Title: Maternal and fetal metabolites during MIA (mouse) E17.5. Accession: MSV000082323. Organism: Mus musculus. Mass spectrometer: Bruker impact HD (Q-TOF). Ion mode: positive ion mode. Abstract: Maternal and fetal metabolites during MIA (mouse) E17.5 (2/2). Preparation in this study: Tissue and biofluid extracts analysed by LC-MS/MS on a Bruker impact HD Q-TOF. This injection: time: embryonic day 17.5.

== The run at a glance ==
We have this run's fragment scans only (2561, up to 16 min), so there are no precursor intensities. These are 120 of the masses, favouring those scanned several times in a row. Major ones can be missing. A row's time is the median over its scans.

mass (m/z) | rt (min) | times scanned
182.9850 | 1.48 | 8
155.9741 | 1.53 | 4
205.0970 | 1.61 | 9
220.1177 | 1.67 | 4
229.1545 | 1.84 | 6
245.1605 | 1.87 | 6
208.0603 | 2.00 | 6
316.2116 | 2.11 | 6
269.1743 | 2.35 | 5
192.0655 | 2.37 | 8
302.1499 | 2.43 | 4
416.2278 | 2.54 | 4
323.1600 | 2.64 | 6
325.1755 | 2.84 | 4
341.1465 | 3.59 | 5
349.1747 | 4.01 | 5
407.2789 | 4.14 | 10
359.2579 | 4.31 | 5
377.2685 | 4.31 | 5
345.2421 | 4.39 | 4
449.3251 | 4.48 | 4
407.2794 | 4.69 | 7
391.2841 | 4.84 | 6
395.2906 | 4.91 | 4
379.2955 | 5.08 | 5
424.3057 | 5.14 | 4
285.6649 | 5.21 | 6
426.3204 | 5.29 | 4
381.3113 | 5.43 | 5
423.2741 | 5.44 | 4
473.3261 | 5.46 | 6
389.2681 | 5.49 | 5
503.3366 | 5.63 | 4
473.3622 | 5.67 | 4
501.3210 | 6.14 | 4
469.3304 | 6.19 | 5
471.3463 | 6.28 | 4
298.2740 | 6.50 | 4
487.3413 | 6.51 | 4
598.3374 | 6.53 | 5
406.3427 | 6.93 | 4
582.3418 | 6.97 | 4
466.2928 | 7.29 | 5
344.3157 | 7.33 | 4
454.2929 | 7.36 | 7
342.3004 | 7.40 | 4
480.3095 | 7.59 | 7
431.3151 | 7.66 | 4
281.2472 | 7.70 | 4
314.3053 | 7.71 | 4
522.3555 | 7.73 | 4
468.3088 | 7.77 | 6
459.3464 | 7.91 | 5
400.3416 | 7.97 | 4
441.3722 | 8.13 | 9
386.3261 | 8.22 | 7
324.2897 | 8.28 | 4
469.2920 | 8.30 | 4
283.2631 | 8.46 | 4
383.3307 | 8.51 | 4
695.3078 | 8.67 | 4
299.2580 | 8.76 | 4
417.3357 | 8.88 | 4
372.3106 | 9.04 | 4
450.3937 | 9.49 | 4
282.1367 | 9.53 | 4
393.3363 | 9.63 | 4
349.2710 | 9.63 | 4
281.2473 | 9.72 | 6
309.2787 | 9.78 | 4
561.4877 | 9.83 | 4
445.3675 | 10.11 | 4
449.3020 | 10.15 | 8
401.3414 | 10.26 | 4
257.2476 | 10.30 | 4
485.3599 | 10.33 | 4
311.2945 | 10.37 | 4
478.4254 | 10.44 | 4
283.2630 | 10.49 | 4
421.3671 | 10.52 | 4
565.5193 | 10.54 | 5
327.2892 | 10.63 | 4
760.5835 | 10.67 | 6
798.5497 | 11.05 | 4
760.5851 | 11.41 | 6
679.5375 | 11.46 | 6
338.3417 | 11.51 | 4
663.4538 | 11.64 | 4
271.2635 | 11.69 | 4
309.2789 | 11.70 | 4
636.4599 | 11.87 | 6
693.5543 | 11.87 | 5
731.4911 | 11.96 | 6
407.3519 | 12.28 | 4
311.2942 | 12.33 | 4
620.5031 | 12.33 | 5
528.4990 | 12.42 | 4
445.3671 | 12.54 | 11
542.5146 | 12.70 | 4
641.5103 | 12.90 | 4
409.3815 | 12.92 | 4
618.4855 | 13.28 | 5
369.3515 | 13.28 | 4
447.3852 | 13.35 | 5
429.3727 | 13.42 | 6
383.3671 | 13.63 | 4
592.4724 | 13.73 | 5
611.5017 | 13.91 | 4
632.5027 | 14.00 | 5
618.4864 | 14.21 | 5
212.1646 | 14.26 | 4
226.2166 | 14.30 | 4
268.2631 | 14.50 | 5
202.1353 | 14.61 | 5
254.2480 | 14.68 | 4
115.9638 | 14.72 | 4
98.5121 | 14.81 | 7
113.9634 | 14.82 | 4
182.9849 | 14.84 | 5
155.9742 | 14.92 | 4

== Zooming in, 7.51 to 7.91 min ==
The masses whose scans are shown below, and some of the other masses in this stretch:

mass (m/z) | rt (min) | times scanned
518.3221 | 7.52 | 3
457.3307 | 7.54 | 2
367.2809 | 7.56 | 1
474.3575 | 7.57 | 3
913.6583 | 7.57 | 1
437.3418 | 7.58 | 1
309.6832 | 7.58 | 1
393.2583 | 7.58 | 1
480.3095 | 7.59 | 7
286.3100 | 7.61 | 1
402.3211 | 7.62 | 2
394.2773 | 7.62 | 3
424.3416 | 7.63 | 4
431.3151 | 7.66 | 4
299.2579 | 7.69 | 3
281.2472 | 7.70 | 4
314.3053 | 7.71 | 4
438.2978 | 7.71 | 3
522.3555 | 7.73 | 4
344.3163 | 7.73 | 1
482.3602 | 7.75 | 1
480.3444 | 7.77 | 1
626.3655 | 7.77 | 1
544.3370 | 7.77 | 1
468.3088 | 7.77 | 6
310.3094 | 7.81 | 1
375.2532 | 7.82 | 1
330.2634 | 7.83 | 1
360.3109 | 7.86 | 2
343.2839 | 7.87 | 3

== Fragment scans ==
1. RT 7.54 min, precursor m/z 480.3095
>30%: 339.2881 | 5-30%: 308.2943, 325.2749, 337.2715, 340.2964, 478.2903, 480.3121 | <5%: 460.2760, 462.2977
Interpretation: LPE 18:1, C23H46NO7P, [M+H]+; lysophosphatidylethanolamine by its class-specific fragments. Double-bond position and branching are not determined.
Fragment ions: 308.2943 C20H38NO+; 339.2881 C21H39O3+; 462.2977 C23H45NO6P+ (H2O lost); 480.3121 precursor

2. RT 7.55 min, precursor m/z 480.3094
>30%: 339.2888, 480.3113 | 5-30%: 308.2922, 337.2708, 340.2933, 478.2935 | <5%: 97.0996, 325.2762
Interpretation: Level 3: LPE 18:1 | C23H46NO7P | [M+H]+.
Fragment ions: 339.2888 C21H39O3+; 480.3113 precursor

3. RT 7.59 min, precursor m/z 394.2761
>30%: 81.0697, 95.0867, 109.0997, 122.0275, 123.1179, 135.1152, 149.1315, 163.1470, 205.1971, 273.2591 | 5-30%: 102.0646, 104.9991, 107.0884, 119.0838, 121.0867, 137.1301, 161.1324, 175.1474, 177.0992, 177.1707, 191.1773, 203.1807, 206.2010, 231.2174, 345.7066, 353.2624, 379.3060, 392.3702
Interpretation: Ion formula probably C23H40NO2S+. This scan alone may not settle the call.

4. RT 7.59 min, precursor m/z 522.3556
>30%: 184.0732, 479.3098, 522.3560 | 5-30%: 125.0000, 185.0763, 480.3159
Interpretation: The ion is C26H53NO7P+. (p = 0.99). Likely class: Glycerophospholipids.
Fragment ions: 125.0000 C2H6O4P+; 184.0732 C5H15NO4P+

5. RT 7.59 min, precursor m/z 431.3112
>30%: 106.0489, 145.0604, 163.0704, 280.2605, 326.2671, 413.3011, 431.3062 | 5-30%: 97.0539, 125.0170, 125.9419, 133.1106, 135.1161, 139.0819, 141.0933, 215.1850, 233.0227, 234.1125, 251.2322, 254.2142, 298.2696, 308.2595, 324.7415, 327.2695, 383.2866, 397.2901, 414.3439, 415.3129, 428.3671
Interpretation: Ion formula probably C22H43N2O6+.

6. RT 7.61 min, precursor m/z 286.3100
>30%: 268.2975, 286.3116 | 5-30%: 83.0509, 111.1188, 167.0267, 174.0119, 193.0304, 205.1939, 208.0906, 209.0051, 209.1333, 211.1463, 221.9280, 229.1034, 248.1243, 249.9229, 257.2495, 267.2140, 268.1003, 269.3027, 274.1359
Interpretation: Ion formula probably C18H40NO+.

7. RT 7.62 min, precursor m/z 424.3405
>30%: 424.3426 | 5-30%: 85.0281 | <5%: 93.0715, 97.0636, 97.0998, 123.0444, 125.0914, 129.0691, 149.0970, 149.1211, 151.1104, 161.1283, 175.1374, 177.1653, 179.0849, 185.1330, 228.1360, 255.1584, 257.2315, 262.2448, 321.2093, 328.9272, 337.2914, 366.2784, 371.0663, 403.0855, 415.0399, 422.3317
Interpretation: Ion formula probably C25H46NO4+. This scan alone may not settle the call.

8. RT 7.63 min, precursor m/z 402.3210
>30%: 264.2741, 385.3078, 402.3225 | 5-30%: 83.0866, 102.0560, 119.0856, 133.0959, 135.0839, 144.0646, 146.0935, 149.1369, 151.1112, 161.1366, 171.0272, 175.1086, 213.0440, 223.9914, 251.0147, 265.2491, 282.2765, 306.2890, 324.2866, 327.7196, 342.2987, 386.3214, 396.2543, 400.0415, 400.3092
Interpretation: Ion formula probably C22H44NO5+. This scan alone may not settle the call.

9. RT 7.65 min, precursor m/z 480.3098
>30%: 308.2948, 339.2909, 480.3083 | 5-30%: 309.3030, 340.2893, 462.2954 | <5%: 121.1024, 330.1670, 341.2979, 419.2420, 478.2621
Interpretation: LPE 18:1, C23H46NO7P, [M+H]+; lysophosphatidylethanolamine by its class-specific fragments.
Fragment ions: 308.2948 C20H38NO+; 330.1670 C12H29NO7P+; 480.3083 precursor

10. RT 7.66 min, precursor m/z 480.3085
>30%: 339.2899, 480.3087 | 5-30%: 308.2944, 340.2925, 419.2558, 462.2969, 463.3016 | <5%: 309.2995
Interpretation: Level 3: LPE 18:1 | C23H46NO7P | [M+H]+.
Fragment ions: 308.2944 C20H38NO+; 339.2899 C21H39O3+; 419.2558 C21H40O6P+ (C2H7NO lost); 462.2969 C23H45NO6P+ (H2O lost); 480.3087 precursor

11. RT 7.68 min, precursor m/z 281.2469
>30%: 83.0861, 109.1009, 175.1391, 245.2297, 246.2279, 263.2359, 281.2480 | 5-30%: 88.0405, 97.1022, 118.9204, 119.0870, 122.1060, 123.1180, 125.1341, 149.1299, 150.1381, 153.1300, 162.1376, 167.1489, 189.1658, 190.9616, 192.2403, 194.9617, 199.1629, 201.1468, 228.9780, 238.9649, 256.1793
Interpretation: The ion is C18H33O2+. Much of the strong signal is not assigned to this ion.

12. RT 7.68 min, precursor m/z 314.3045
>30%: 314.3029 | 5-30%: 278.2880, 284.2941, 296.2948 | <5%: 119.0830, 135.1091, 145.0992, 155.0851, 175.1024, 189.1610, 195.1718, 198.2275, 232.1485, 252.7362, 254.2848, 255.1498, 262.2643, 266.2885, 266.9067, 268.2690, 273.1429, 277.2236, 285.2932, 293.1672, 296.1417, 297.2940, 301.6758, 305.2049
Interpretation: Precursor loses H2O to 296.2948, CH2O to 284.2941.

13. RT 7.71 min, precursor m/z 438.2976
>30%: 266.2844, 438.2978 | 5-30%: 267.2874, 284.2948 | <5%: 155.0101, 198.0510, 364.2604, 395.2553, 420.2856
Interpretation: [M+H]+ of C21H44NO6P. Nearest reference: LPE O-16:1; the fit is partial.
Fragment ions: 155.0101 C3H8O5P+; 266.2844 C18H36N+; 284.2948 C18H38NO+; 364.2604 C18H39NO4P+ (C3H6O2 lost); 420.2856 C21H43NO5P+ (H2O lost); 438.2978 precursor

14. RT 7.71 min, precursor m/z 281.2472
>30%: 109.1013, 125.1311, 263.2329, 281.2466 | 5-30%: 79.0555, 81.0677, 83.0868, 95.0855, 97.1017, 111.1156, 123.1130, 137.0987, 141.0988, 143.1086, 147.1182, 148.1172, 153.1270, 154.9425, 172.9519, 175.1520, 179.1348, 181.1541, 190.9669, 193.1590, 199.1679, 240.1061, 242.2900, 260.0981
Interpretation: The ion is C18H33O2+.

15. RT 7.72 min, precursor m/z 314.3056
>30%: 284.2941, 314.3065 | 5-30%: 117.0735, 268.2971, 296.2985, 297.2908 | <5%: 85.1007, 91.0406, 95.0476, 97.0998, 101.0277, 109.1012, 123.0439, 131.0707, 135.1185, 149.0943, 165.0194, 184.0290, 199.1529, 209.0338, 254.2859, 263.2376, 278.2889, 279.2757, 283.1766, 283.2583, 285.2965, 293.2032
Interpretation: The ion is C19H40NO2+.

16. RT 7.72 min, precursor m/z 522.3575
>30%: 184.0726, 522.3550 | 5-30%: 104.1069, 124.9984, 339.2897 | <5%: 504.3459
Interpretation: lysophosphatidylcholine; LPC 18:1; C26H52NO7P; [M+H]+.
Fragment ions: 104.1069 C5H14NO+; 184.0726 C5H15NO4P+; 339.2897 C21H39O3+; 504.3459 C26H51NO6P+ (H2O lost); 522.3550 precursor

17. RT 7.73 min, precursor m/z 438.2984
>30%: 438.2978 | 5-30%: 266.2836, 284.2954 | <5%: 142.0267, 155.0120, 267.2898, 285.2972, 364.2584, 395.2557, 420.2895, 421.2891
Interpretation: C21H45NO6P+; most likely C21H44NO6P as [M+H]+. No structure assigned. (p = 0.96). Likely class: Glycerophospholipids.
Fragment ions: 142.0267 C2H9NO4P+; 266.2836 C18H36N+; 284.2954 C18H38NO+; 395.2557 C19H40O6P+ (C2H5N lost); 438.2978 precursor

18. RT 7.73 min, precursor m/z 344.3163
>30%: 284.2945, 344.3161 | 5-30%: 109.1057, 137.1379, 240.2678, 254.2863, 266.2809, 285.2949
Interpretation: Precursor loses C2H4O2 to 284.2945. Candidate ion formulas, none certain: C20H42NO3+ 0.19.

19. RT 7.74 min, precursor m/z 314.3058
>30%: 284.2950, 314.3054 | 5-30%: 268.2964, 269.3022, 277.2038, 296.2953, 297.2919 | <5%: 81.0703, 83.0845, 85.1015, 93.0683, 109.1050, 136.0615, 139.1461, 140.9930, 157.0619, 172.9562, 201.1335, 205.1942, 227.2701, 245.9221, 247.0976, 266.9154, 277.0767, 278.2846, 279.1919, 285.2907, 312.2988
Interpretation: C19H40NO2+; most likely C19H39NO2 as [M+H]+. No structure assigned. (p = 0.81).
Fragment ions: 81.0703 C6H9+; 83.0845 C6H11+; 85.1015 C6H13+; 278.2846 C19H36N+ (2 H2O lost); 284.2950 C18H38NO+ (CH2O lost); 296.2953 C19H38NO+ (H2O lost); 314.3054 precursor

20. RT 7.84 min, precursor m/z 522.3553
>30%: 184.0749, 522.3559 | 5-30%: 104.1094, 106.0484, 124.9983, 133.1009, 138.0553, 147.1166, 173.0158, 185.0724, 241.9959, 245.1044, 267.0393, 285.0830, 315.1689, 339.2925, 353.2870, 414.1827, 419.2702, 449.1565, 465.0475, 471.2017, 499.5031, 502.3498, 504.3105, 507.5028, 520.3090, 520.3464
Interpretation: The ion is C26H53NO7P+. (p = 1.00). Likely class: Glycerophospholipids.
Fragment ions: 133.1009 C10H13+; 138.0553 C7H8NO2+; 147.1166 C11H15+; 184.0749 C12H10NO+; 339.2925 C24H37N+•; 419.2702 C25H40O3P+; 522.3559 precursor

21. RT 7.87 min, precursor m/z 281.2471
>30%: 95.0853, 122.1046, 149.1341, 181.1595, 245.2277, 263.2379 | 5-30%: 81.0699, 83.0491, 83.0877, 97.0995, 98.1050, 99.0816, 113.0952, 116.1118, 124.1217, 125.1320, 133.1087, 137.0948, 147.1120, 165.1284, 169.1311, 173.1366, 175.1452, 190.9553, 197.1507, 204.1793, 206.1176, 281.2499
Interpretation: The ion is C18H33O2+.

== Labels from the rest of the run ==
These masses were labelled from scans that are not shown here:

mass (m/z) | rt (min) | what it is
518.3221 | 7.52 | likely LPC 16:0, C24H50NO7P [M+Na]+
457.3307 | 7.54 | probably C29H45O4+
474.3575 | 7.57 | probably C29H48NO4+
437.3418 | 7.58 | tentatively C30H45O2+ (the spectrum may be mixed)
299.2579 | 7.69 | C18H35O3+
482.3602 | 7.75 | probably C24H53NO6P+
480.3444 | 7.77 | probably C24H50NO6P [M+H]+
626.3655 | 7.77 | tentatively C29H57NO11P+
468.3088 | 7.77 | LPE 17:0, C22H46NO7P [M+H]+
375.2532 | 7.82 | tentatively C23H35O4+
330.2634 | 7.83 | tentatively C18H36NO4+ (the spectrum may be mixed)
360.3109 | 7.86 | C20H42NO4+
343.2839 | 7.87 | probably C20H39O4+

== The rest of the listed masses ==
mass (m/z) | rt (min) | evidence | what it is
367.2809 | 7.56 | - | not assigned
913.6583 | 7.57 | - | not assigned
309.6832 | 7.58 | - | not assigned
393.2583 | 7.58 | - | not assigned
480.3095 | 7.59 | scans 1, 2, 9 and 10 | LPE 18:1, C23H46NO7P [M+H]+
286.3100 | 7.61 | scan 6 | tentatively C18H40NO+
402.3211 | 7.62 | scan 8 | tentatively C22H44NO5+
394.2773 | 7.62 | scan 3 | tentatively C23H40NO2S+
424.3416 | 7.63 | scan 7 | tentatively C25H46NO4+
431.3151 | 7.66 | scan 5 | tentatively C22H43N2O6+
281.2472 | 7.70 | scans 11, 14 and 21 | probably C18H33O2+ (the spectrum may be mixed)
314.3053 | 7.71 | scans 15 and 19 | probably C19H39NO2 [M+H]+
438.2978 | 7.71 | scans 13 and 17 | tentatively LPE O-16:1 or an isomer, C21H44NO6P [M+H]+
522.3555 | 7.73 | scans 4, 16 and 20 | LPC 18:1, C26H52NO7P [M+H]+
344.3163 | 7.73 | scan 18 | not assigned
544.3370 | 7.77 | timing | probably [M+Na]+ of the molecule that gives 522.3555 (LPC 18:1)
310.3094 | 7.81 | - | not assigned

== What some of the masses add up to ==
- At 7.73 min, 2 masses probably come from one molecule, LPC 18:1 (C26H52NO7P): 522.3555 [M+H]+ and 544.3370 [M+Na]+.